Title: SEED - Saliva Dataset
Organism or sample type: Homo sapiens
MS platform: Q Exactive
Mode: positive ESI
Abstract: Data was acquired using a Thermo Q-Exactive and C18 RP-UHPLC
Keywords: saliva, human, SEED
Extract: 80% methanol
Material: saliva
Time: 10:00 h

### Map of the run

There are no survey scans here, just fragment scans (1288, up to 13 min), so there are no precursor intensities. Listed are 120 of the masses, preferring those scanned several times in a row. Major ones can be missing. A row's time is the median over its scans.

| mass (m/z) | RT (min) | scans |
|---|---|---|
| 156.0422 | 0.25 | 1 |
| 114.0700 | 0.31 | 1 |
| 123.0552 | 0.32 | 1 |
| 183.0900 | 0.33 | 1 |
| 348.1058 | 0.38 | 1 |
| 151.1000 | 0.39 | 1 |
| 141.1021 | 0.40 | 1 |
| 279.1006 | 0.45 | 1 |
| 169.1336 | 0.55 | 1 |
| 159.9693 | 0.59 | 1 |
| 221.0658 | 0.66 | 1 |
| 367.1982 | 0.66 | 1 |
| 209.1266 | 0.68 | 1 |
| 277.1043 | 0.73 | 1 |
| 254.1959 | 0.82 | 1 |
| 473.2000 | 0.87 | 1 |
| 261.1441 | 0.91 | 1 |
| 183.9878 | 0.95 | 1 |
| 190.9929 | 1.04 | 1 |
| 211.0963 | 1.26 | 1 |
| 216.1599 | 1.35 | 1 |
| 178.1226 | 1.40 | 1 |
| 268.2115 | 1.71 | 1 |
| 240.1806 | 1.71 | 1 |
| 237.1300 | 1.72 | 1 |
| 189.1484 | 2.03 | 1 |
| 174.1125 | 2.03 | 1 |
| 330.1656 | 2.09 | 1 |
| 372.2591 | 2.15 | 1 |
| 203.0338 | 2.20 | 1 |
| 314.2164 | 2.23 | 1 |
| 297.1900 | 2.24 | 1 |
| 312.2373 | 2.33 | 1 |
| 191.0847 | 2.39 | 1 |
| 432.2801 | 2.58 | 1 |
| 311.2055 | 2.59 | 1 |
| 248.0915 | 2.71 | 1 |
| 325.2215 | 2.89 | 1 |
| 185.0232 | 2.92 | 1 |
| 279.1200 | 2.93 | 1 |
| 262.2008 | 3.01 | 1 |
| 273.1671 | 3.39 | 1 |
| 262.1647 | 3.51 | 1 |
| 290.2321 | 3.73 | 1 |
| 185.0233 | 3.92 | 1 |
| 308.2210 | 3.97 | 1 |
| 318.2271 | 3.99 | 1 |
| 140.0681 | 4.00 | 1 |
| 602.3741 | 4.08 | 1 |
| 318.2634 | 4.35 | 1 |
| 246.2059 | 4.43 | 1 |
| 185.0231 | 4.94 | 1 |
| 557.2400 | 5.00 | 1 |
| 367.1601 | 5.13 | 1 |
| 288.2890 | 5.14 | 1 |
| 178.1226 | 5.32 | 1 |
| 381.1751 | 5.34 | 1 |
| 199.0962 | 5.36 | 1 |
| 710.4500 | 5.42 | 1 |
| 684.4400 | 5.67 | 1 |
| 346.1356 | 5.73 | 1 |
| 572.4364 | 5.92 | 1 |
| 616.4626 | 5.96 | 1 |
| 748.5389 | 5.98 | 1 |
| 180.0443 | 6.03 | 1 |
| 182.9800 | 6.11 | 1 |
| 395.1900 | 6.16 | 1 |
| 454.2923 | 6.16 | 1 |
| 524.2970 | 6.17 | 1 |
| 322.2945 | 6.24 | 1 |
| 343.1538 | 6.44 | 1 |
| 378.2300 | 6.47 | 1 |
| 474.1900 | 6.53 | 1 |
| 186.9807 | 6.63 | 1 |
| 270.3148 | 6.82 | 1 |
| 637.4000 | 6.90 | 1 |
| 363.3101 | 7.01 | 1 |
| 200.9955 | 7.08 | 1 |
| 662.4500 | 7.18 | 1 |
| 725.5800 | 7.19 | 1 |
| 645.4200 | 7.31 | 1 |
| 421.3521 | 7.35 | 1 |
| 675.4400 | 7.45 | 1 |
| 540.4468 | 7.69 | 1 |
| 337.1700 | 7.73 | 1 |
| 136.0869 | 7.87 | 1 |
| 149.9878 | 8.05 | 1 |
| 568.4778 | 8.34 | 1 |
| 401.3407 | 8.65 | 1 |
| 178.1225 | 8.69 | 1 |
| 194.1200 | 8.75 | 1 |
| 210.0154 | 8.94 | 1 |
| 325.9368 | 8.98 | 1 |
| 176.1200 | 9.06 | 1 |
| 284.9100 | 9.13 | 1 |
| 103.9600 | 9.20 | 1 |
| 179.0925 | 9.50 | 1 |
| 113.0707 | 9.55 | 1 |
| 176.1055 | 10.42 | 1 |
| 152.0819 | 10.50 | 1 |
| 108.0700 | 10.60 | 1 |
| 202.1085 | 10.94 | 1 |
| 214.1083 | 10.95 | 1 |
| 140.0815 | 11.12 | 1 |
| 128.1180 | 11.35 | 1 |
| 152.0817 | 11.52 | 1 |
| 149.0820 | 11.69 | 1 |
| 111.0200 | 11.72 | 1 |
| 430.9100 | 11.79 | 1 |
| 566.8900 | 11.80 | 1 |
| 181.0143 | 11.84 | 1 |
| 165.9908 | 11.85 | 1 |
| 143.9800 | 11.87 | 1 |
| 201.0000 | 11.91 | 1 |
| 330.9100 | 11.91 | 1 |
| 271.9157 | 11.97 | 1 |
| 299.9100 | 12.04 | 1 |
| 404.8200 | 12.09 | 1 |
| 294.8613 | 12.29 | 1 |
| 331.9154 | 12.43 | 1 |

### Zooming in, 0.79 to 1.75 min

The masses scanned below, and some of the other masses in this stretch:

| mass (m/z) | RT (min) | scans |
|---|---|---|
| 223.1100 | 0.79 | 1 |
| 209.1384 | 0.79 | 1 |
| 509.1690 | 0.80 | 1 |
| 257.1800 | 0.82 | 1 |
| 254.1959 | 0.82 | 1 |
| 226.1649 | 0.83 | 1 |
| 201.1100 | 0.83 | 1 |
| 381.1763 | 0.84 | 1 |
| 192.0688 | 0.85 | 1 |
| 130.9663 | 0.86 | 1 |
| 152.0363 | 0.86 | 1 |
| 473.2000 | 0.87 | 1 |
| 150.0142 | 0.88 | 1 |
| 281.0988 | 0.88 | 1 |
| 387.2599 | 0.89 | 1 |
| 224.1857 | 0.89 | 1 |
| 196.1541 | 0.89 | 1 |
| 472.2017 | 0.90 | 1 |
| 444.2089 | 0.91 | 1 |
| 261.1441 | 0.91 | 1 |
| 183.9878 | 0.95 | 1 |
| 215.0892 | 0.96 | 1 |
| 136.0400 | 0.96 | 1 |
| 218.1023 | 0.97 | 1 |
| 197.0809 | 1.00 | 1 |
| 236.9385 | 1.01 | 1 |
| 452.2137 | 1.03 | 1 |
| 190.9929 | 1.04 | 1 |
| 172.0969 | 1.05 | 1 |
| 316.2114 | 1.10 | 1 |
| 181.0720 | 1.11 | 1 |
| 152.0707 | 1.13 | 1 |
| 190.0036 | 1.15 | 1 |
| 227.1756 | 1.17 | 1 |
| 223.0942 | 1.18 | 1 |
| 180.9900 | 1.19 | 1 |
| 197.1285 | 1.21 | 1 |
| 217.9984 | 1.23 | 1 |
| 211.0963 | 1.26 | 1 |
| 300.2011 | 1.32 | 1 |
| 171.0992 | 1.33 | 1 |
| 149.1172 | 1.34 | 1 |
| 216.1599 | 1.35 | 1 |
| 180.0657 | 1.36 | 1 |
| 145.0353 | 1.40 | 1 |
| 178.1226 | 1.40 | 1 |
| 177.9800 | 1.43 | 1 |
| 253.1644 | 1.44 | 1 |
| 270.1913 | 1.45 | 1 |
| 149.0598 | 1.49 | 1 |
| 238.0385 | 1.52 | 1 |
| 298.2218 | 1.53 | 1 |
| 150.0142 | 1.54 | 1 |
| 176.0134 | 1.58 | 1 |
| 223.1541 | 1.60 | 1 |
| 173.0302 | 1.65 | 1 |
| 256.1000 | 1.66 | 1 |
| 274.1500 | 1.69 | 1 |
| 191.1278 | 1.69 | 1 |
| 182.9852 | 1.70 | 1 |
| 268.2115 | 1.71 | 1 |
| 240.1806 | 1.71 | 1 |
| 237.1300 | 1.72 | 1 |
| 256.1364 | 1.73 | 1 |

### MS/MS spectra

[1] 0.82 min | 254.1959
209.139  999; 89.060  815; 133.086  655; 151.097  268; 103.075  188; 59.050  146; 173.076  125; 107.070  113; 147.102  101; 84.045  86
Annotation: Likely formula C11H24O5 ([M+NH4]+, ion C11H28NO5+). Class: Organooxygen compounds.
Candidates for C11H24O5 [M+NH4]+, with the chance of each: 2-[2-[2-(1-ethoxypropan-2-yloxy)ethoxy]ethoxy]ethanol, CCOCC(C)OCCOCCOCCO 0.15 | CCOC(C)COCCOCCOCCO (in silico) 0.07 | not listed 0.78
Peak formulas, by exact mass: 209.139 C9H21O5+ (C2H7N lost) | 151.097 C6H15O4+ | 133.086 C6H13O3+ | 107.070 C4H11O3+ | 103.075 C5H11O2+ | 89.060 C4H9O2+ | 59.050 C3H7O+

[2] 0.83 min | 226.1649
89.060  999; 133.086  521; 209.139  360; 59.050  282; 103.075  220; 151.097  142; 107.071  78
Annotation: Likely formula C9H20O5 ([M+NH4]+, ion C9H24NO5+). Class: Organooxygen compounds.
Candidates for C9H20O5 [M+NH4]+, with the chance of each: COCCOCCOCCOCCO 0.45 | 3-[2-[2-(2-hydroxyethoxy)ethoxy]ethoxy]propan-1-ol, OCCCOCCOCCOCCO (in silico) 0.05 | 1-[2-[2-(2-hydroxyethoxy)ethoxy]ethoxy]propan-2-ol, CC(O)COCCOCCOCCO (in silico) 0.03 | not listed 0.47
Peak formulas, by exact mass: 209.139 C9H21O5+ (NH3 lost) | 151.097 C6H15O4+ (C3H9NO lost) | 133.086 C6H13O3+ | 107.071 C4H11O3+ | 103.075 C5H11O2+ | 89.060 C4H9O2+ | 59.050 C3H7O+

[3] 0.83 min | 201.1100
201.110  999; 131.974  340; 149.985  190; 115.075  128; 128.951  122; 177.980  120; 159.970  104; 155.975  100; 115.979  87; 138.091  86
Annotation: Composition C8H18NaO4+; not identified further. This ion alone may not settle the call.

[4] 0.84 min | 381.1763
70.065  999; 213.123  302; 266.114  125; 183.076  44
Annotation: Likely formula C17H24N4O6 ([M+H]+, ion C17H25N4O6+). Class: Polypeptides.
Candidates for C17H24N4O6 [M+H]+, with the chance of each: O=C1CCC(C(=O)NCC(=O)N2CCCC2C(=O)N2CCCC2C(=O)O)N1 (in silico) 0.20 | not listed 0.80
Peak formulas, by exact mass: 266.114 C12H16N3O4+ | 213.123 C10H17N2O3+ | 183.076 C8H11N2O3+ | 70.065 C4H8N+

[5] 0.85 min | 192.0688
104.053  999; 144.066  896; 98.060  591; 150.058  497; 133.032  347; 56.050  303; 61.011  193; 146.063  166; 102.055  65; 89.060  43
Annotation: Level 2: N-acetyl-dl-methionine | C7H13NO3S | [M+H]+ | OC(=O)C(CCSC)N=C(C)O Could also be CCCC(=O)NC(CS)C(=O)O. Belongs to Organic acids and derivatives > Carboxylic acids and derivatives.
Peak formulas, by exact mass: 150.058 C5H12NO2S+ (C2H2O lost) | 146.063 C6H12NOS+ (CH2O2 lost) | 144.066 C6H10NO3+ (CH4S lost) | 133.032 C5H9O2S+ (C2H5NO lost) | 104.053 C4H10NS+ (C3H4O3 lost) | 102.055 C4H8NO2+ (C3H6OS lost) | 98.060 C5H8NO+ (C2H6O2S lost) | 61.011 C2H5S+ | 56.050 C3H6N+

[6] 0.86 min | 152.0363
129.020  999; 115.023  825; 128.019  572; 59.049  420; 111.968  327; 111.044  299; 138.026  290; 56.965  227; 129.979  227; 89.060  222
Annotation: Low-mass fragments fit 89.060 C4H9O2+, 59.049 C3H7O+. Often a marker: 89.060 (polyethylene glycol unit); isomers are possible. No confident formula. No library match.

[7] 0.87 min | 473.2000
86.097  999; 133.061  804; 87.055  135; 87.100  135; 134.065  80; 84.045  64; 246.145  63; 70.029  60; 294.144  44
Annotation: Low-mass fragments fit 87.055 C3H7N2O+, 86.097 C5H12N+, 84.045 C4H6NO+, 70.029 C3H4NO+. Often a marker: 86.097 (leucine or isoleucine immonium); isomers are possible. No confident formula. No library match.

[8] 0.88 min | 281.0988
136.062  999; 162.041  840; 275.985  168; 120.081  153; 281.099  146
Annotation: Likely formula C10H12N6O4 ([M+H]+, ion C10H13N6O4+).
Candidates for C10H12N6O4 [M+H]+, with the chance of each: 3-hydroxy-2-(7H-purin-6-ylcarbamoylamino)butanoic acid, CC(O)C(NC(=O)Nc1ncnc2nc[nH]c12)C(=O)O 0.54 | not listed 0.46
Peak formulas, by exact mass: 281.099 C10H13N6O4+ (precursor) | 162.041 C6H4N5O+ | 136.062 C5H6N5+

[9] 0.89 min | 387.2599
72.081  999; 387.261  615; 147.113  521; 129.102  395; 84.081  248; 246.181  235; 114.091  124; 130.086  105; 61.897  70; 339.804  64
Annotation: Likely formula C18H34N4O5 ([M+H]+, ion C18H35N4O5+). Class: Polypeptides.
Candidates for C18H34N4O5 [M+H]+, with the chance of each: CC(=O)NC(C(=O)NC(C(=O)NC(CCCCN)C(=O)O)C(C)C)C(C)C (in silico) 0.20 | not listed 0.80
Peak formulas, by exact mass: 387.261 C18H35N4O5+ (precursor) | 246.181 C11H24N3O3+ | 147.113 C6H15N2O2+ | 130.086 C6H12NO2+ | 129.102 C6H13N2O+ | 114.091 C6H12NO+ | 84.081 C5H10N+ | 72.081 C4H10N+

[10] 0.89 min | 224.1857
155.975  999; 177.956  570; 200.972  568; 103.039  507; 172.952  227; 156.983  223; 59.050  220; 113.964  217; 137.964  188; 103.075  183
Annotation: Ion formula probably C10H26NO4+. A better scan would help confirm this. Much of the strong signal is not assigned to this ion.

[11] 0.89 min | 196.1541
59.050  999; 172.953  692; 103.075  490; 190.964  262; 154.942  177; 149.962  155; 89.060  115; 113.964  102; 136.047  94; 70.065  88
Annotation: Likely 2-(2-(2-ethoxyethoxy)ethoxy)ethanol, COCCOCCOCCOC or a close isomer (C8H18O4, [M+NH4]+). Class: Organooxygen compounds.
Candidates for C8H18O4 [M+NH4]+, with the chance of each: 2-(2-(2-ethoxyethoxy)ethoxy)ethanol, COCCOCCOCCOC 0.49 | 1-[2-(2-methoxyethoxy)ethoxy]propan-2-ol, COCCOCCOCC(C)O 0.04 | not listed 0.47
Peak formulas, by exact mass: 103.075 C5H11O2+ | 89.060 C4H9O2+ | 59.050 C3H7O+

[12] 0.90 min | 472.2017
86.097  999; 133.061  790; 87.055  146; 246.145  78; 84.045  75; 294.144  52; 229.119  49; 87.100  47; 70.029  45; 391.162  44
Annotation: Ion formula probably C19H30N5O9+.
Candidates for C19H29N5O9 [M+H]+, with the chance of each: CC(C)CC(NC(=O)C(CC(=O)O)NC(=O)C1CCC(=O)N1)C(=O)NC(CC(N)=O)C(=O)O (in silico) 0.15 | not listed 0.85
Peak formulas, by exact mass: 391.162 C18H23N4O6+ | 294.144 C14H20N3O4+ | 246.145 C10H20N3O4+ | 229.119 C10H17N2O4+ | 133.061 C4H9N2O3+ | 87.055 C3H7N2O+ | 86.097 C5H12N+ | 84.045 C4H6NO+ | 70.029 C3H4NO+

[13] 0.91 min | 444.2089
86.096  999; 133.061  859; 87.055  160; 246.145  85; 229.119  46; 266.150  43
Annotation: Likely formula C18H29N5O8 ([M+H]+, ion C18H30N5O8+).
Candidates for C18H29N5O8 [M+H]+, with the chance of each: CC(C)CC(NC(=O)C(CO)NC(=O)C1CCC(=O)N1)C(=O)NC(CC(N)=O)C(=O)O (in silico) 0.16 | not listed 0.84
Peak formulas, by exact mass: 266.150 C13H20N3O3+ | 246.145 C10H20N3O4+ | 229.119 C10H17N2O4+ | 133.061 C4H9N2O3+ | 87.055 C3H7N2O+ | 86.096 C5H12N+

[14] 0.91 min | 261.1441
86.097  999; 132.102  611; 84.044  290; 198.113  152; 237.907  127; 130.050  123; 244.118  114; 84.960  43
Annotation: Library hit: gamma-Glutamylleucine; C11H20N2O5; [M+H]+; CC(C)CC(NC(=O)CCC(N)C(=O)O)C(=O)O. A positional isomer or stereoisomer could give the same spectrum. Belongs to Organic acids and derivatives > Carboxylic acids and derivatives.
Peak formulas, by exact mass: 244.118 C11H18NO5+ (NH3 lost) | 198.113 C10H16NO3+ (CH5NO2 lost) | 132.102 C6H14NO2+ | 130.050 C5H8NO3+ | 86.097 C5H12N+ | 84.044 C4H6NO+

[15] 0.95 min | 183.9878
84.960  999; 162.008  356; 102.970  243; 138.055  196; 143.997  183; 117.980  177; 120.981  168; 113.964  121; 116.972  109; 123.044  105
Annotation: Likely inorganic or metal-containing ion.

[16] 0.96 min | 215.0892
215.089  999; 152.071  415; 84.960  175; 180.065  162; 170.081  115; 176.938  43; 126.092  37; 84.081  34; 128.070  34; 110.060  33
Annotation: Low-mass fragments fit 110.060 C6H8NO+, 84.081 C5H10N+. No confident formula. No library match.

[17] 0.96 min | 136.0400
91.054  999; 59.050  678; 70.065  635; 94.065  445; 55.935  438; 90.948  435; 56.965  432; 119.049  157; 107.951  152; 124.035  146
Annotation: Low-mass fragments fit 70.065 C4H8N+, 59.050 C3H7O+. Often a marker: 70.065 (proline immonium); isomers are possible. No confident formula. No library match.

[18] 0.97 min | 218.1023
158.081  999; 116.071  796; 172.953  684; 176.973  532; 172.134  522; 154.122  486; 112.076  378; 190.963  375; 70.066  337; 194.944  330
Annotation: Likely formula C9H15NO5 ([M+H]+, ion C9H16NO5+).

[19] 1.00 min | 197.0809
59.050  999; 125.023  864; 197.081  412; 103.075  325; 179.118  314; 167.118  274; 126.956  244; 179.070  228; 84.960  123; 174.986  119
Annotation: Ion formula probably C10H13O4+.
Peak formulas, by exact mass: 197.081 C10H13O4+ (precursor) | 179.070 C10H11O3+ (H2O lost) | 125.023 C6H5O3+ (C4H8O lost) | 59.050 C3H7O+

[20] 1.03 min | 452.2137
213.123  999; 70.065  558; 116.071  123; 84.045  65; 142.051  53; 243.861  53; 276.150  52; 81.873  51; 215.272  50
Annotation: Likely formula C20H29N5O7 ([M+H]+, ion C20H30N5O7+). Class: Polypeptides.
Candidates for C20H29N5O7 [M+H]+, with the chance of each: NC(=O)CCC(NC(=O)C1CCC(=O)N1)C(=O)N1CCCC1C(=O)N1CCCC1C(=O)O (in silico) 0.21 | not listed 0.79
Peak formulas, by exact mass: 276.150 C18H18N3+ | 213.123 C10H17N2O3+ | 116.071 C5H10NO2+ | 84.045 C4H6NO+ | 70.065 C4H8N+

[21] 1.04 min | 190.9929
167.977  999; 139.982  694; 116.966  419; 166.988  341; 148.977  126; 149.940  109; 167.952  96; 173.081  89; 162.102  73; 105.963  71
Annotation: Likely inorganic or metal-containing ion.

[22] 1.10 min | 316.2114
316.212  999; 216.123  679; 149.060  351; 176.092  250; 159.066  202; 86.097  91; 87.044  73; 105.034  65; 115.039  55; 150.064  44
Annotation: Composition C16H30NO5+; not identified further.
Candidates for C16H29NO5 [M+H]+, with the chance of each: COC(=O)CCC(=O)OCCN1C(C)(C)CC(O)CC1(C)C 0.21 | CC1(C)CC(O)CC(C)(C)N1CCOC(=O)CCCC(=O)O (in silico) 0.06 | C=C(CC(=O)OC)OOCCN1C(C)(C)CC(O)CC1(C)C 0.05 | COC(=O)CCC(=O)OCCN1C(C)(C)CCC(O)C1(C)C 0.04 | not listed 0.64
Peak formulas, by exact mass: 316.212 C16H30NO5+ (precursor) | 216.123 C10H18NO4+ | 176.092 C7H14NO4+ | 159.066 C7H11O4+ | 149.060 C9H9O2+ | 115.039 C5H7O3+ | 105.034 C7H5O+ | 87.044 C4H7O2+ | 86.097 C5H12N+

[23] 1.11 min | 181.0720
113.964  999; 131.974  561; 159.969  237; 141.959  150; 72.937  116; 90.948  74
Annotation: Composition C7H9N4O2+; not identified further. Much of the strong signal is not assigned to this ion.

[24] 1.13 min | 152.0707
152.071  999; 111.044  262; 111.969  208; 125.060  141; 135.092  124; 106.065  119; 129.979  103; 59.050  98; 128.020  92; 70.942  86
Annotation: Composition C8H10NO2+; not identified further.

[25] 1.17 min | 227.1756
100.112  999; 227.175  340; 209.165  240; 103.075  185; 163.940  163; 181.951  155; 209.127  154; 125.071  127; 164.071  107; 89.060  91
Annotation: Likely formula C12H22N2O2 ([M+H]+, ion C12H23N2O2+).
Candidates for C12H22N2O2 [M+H]+, with the chance of each: 1,8-diazacyclotetradecane-2,7-dione, O=C1CCCCC(=O)NCCCCCCN1 0.39 | not listed 0.61
Peak formulas, by exact mass: 227.175 C12H23N2O2+ (precursor) | 209.165 C12H21N2O+ (H2O lost) | 125.071 C6H9N2O+ | 103.075 C5H11O2+ | 100.112 C6H14N+

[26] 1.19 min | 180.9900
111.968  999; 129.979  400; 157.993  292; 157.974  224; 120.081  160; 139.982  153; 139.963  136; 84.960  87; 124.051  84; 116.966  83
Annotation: Likely inorganic or metal-containing ion.

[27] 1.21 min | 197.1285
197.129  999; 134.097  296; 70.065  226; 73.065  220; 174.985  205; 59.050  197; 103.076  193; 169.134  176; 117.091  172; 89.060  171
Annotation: Composition C10H17N2O2+; not identified further.
Peak formulas, by exact mass: 197.129 C10H17N2O2+ (precursor) | 169.134 C9H17N2O+ (CO lost) | 134.097 C9H12N+ (CH5NO2 lost) | 117.091 C6H13O2+ (C4H4N2 lost) | 103.076 C5H11O2+ (C5H6N2 lost) | 73.065 C4H9O+ | 70.065 C4H8N+ | 59.050 C3H7O+

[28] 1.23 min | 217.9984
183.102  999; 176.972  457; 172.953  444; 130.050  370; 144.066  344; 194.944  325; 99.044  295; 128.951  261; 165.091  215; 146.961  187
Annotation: Likely inorganic or metal-containing ion.

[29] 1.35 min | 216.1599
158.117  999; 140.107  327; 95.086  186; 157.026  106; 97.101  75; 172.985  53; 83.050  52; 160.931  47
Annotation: [M+H]+ of C11H21NO3; best candidate, uncertain: CC(=O)CC(C)NCCCCCC(=O)O.
Candidates for C11H21NO3 [M+H]+, with the chance of each: CC(=O)CC(C)NCCCCCC(=O)O 0.54 | not listed 0.46
Peak formulas, by exact mass: 158.117 C8H16NO2+ (C3H6O lost) | 140.107 C8H14NO+ (C3H8O2 lost) | 97.101 C7H13+ | 95.086 C7H11+ | 83.050 C5H7O+

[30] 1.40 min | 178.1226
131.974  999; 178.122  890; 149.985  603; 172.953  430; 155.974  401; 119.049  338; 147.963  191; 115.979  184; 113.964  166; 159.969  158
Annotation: Composition C11H16NO+; not identified further. Much of the strong signal is not assigned to this ion.

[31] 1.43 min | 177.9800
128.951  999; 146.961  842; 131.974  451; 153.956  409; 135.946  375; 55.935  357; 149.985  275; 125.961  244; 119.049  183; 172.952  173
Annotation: Likely inorganic or metal-containing ion.

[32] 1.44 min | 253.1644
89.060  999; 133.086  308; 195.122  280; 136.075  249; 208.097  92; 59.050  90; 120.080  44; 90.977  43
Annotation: Likely formula C11H24O6 ([M+H]+, ion C11H25O6+). Class: Organooxygen compounds.
Candidates for C11H24O6 [M+H]+, with the chance of each: CC(CO)OCCOCCOCCOCCO (in silico) 0.12 | not listed 0.88
Peak formulas, by exact mass: 195.122 C8H19O5+ (C3H6O lost) | 133.086 C6H13O3+ | 89.060 C4H9O2+ | 59.050 C3H7O+

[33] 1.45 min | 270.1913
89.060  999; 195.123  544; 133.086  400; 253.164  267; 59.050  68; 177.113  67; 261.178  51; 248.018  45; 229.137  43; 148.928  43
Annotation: Comes out with scan 32, and the two masses fit one molecule, C11H24O6, as [M+H]+ there and [M+NH4]+ here. That would make the ion C11H28NO6+.
Candidates for C11H24O6 [M+NH4]+, with the chance of each: CC(CO)OCCOCCOCCOCCO (in silico) 0.10 | CC(O)COCCOCCOCCOCCO 0.10 | 2,5,8,11,14-Pentaoxahexadecan-16-ol, COCCOCCOCCOCCOCCO 0.07 | not listed 0.73
Peak formulas, by exact mass: 253.164 C11H25O6+ (NH3 lost) | 195.123 C8H19O5+ (C3H9NO lost) | 177.113 C8H17O4+ | 133.086 C6H13O3+ | 89.060 C4H9O2+ | 59.050 C3H7O+

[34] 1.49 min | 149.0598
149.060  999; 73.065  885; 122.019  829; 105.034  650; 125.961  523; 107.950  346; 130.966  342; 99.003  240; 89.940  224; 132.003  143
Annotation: Ion formula probably C9H9O2+.

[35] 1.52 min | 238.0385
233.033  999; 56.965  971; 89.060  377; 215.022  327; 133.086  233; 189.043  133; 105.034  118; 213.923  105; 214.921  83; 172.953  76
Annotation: Low-mass fragments fit 89.060 C4H9O2+. Often a marker: 89.060 (polyethylene glycol unit); isomers are possible. No confident formula. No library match.

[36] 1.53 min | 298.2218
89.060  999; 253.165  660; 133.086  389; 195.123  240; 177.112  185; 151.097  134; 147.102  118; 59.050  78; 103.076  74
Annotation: Ion formula probably C13H32NO6+.
Peak formulas, by exact mass: 253.165 C11H25O6+ (C2H7N lost) | 195.123 C8H19O5+ | 151.097 C6H15O4+ | 147.102 C7H15O3+ | 133.086 C6H13O3+ | 103.076 C5H11O2+ | 89.060 C4H9O2+ | 59.050 C3H7O+

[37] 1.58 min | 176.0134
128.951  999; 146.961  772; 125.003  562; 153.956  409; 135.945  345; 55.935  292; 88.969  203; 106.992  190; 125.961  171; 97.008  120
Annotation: Likely inorganic or metal-containing ion.

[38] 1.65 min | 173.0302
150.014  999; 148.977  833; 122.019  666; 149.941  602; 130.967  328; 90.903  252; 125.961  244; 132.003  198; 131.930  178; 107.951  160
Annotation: Likely inorganic or metal-containing ion.

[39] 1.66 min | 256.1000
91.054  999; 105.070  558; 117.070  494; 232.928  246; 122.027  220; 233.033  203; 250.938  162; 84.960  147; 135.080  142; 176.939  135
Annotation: Likely formula C12H17NO3S ([M+H]+, ion C12H18NO3S+).
Candidates for C12H17NO3S [M+H]+, with the chance of each: NC(CSC(CCO)c1ccccc1)C(=O)O (in silico) 0.16 | not listed 0.84
Peak formulas, by exact mass: 135.080 C9H11O+ | 122.027 C3H8NO2S+ | 117.070 C9H9+ | 105.070 C8H9+ | 91.054 C7H7+

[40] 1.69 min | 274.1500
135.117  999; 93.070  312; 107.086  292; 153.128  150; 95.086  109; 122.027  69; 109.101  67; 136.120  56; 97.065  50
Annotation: No confident formula. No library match.

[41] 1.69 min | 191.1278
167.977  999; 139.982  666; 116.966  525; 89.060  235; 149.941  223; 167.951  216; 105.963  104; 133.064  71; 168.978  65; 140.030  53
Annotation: Ion formula probably C9H19O4+. A better scan would help confirm this. Much of the strong signal is not assigned to this ion.

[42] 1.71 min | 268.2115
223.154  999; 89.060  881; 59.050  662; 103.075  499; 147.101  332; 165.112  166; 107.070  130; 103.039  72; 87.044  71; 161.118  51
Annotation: Ion formula probably C12H30NO5+. This spectrum alone may not be enough to confirm it.
Peak formulas, by exact mass: 223.154 C10H23O5+ (C2H7N lost) | 165.112 C7H17O4+ | 147.101 C7H15O3+ | 107.070 C4H11O3+ | 103.075 C5H11O2+ | 103.039 C4H7O3+ | 89.060 C4H9O2+ | 87.044 C4H7O2+ | 59.050 C3H7O+

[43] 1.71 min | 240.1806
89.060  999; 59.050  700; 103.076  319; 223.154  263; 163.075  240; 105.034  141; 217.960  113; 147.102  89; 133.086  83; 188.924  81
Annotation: Likely Tetraglyme, COCCOCCOCCOCCOC (C10H22O5, [M+NH4]+). Class: Organooxygen compounds. A better scan would help confirm this.
Candidates for C10H22O5 [M+NH4]+, with the chance of each: Tetraglyme, COCCOCCOCCOCCOC 0.89 | not listed 0.11
Peak formulas, by exact mass: 223.154 C10H23O5+ (NH3 lost) | 147.102 C7H15O3+ (piece *CCOCCOCCOC) | 103.076 C5H11O2+ (piece *CCOCCOC) | 89.060 C4H9O2+ (piece *COCCOC) | 59.050 C3H7O+

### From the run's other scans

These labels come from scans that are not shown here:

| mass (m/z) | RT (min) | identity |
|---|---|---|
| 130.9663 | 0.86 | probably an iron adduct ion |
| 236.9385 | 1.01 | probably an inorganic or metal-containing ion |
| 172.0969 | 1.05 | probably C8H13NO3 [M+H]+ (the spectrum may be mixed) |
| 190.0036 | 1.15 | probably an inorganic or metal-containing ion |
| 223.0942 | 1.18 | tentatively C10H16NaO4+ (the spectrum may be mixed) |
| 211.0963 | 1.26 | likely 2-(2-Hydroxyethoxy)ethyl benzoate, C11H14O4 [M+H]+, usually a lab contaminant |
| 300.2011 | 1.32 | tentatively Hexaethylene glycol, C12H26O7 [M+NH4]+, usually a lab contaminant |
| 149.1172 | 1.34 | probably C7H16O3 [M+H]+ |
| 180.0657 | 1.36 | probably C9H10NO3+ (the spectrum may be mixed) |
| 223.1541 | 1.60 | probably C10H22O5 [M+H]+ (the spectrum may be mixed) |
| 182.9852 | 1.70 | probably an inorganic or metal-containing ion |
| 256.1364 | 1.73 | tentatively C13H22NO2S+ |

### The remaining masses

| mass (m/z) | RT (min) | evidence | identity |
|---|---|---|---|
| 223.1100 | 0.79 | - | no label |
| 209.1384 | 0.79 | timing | probably [M+H]+ of the molecule that gives 226.1649 (C9H20O5) |
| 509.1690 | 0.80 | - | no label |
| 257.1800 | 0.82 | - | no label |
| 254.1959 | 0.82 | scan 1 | probably C11H24O5 [M+NH4]+ |
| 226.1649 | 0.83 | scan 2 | probably C9H20O5 [M+NH4]+ |
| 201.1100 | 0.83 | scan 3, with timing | probably [M+Na]+ of the molecule that gives 196.1541 (likely 2-(2-(2-ethoxyethoxy)ethoxy)ethanol or an isomer), usually a lab contaminant |
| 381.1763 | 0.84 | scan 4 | probably C17H24N4O6 [M+H]+ |
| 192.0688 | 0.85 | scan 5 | putatively N-acetyl-dl-methionine or an isomer, C7H13NO3S [M+H]+ |
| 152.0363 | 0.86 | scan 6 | no label |
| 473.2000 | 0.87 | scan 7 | no label |
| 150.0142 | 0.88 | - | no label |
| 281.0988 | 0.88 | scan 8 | probably C10H12N6O4 [M+H]+ |
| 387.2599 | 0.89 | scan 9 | probably C18H34N4O5 [M+H]+ |
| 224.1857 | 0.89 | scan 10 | tentatively C10H26NO4+ (the spectrum may be mixed) |
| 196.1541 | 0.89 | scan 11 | likely 2-(2-(2-ethoxyethoxy)ethoxy)ethanol or an isomer, C8H18O4 [M+NH4]+, usually a lab contaminant |
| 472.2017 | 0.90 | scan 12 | tentatively C19H30N5O9+ |
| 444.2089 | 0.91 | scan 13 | probably C18H29N5O8 [M+H]+ |
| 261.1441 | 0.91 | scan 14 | putatively gamma-Glutamylleucine or an isomer, C11H20N2O5 [M+H]+ |
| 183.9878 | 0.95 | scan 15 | probably an inorganic or metal-containing ion |
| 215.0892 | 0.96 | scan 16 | no label |
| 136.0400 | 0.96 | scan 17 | no label |
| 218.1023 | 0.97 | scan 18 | probably C9H15NO5 [M+H]+ |
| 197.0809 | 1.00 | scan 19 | tentatively C10H13O4+ |
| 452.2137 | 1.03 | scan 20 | probably C20H29N5O7 [M+H]+ |
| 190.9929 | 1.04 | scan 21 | probably an inorganic or metal-containing ion |
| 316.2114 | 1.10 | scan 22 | C16H30NO5+ |
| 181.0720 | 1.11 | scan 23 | probably C7H9N4O2+ (the spectrum may be mixed) |
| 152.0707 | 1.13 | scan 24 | probably C8H10NO2+ |
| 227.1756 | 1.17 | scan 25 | probably C12H22N2O2 [M+H]+ |
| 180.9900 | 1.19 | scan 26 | probably an inorganic or metal-containing ion |
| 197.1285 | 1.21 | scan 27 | C10H17N2O2+ |
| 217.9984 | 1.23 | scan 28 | probably an inorganic or metal-containing ion |
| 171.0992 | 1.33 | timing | probably [M+Na]+ of the molecule that gives 149.1172 (C7H16O3) |
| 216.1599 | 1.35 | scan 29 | tentatively CC(=O)CC(C)NCCCCCC(=O)O, C11H21NO3 [M+H]+ |
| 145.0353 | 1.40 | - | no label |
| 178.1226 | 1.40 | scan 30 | probably C11H16NO+ (the spectrum may be mixed) |
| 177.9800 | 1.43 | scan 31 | probably an inorganic or metal-containing ion |
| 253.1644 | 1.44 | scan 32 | probably C11H24O6 [M+H]+ |
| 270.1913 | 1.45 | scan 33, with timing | probably [M+NH4]+ of the molecule that gives 253.1644 (C11H24O6) |
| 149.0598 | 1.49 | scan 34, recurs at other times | tentatively C9H9O2+ (perhaps background, or a peak's tail) |
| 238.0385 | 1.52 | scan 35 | no label |
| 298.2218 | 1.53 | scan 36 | tentatively C13H32NO6+ |
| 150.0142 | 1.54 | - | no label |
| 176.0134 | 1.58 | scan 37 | probably an inorganic or metal-containing ion |
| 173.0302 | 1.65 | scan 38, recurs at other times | probably an inorganic or metal-containing ion (perhaps background, or a peak's tail) |
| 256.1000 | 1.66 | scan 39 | probably C12H17NO3S [M+H]+ |
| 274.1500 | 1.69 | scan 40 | no label |
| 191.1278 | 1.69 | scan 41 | tentatively C9H19O4+ (the spectrum may be mixed) |
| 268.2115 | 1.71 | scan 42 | tentatively C12H30NO5+ |
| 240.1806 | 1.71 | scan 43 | likely Tetraglyme, C10H22O5 [M+NH4]+, usually a lab contaminant |
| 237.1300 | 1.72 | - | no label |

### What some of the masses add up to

- At 0.83 min, 2 masses probably come from one molecule, C9H20O5: 226.1649 [M+NH4]+ and 209.1384 [M+H]+.
- At 0.89 min, 2 masses probably come from one molecule, likely 2-(2-(2-ethoxyethoxy)ethoxy)ethanol or an isomer (C8H18O4), usually a lab contaminant: 196.1541 [M+NH4]+ and 201.1100 [M+Na]+.
- At 1.34 min, 2 masses probably come from one molecule, C7H16O3: 149.1172 [M+H]+ and 171.0992 [M+Na]+.
- At 1.44 min, 2 masses probably come from one molecule, C11H24O6: 253.1644 [M+H]+ and 270.1913 [M+NH4]+.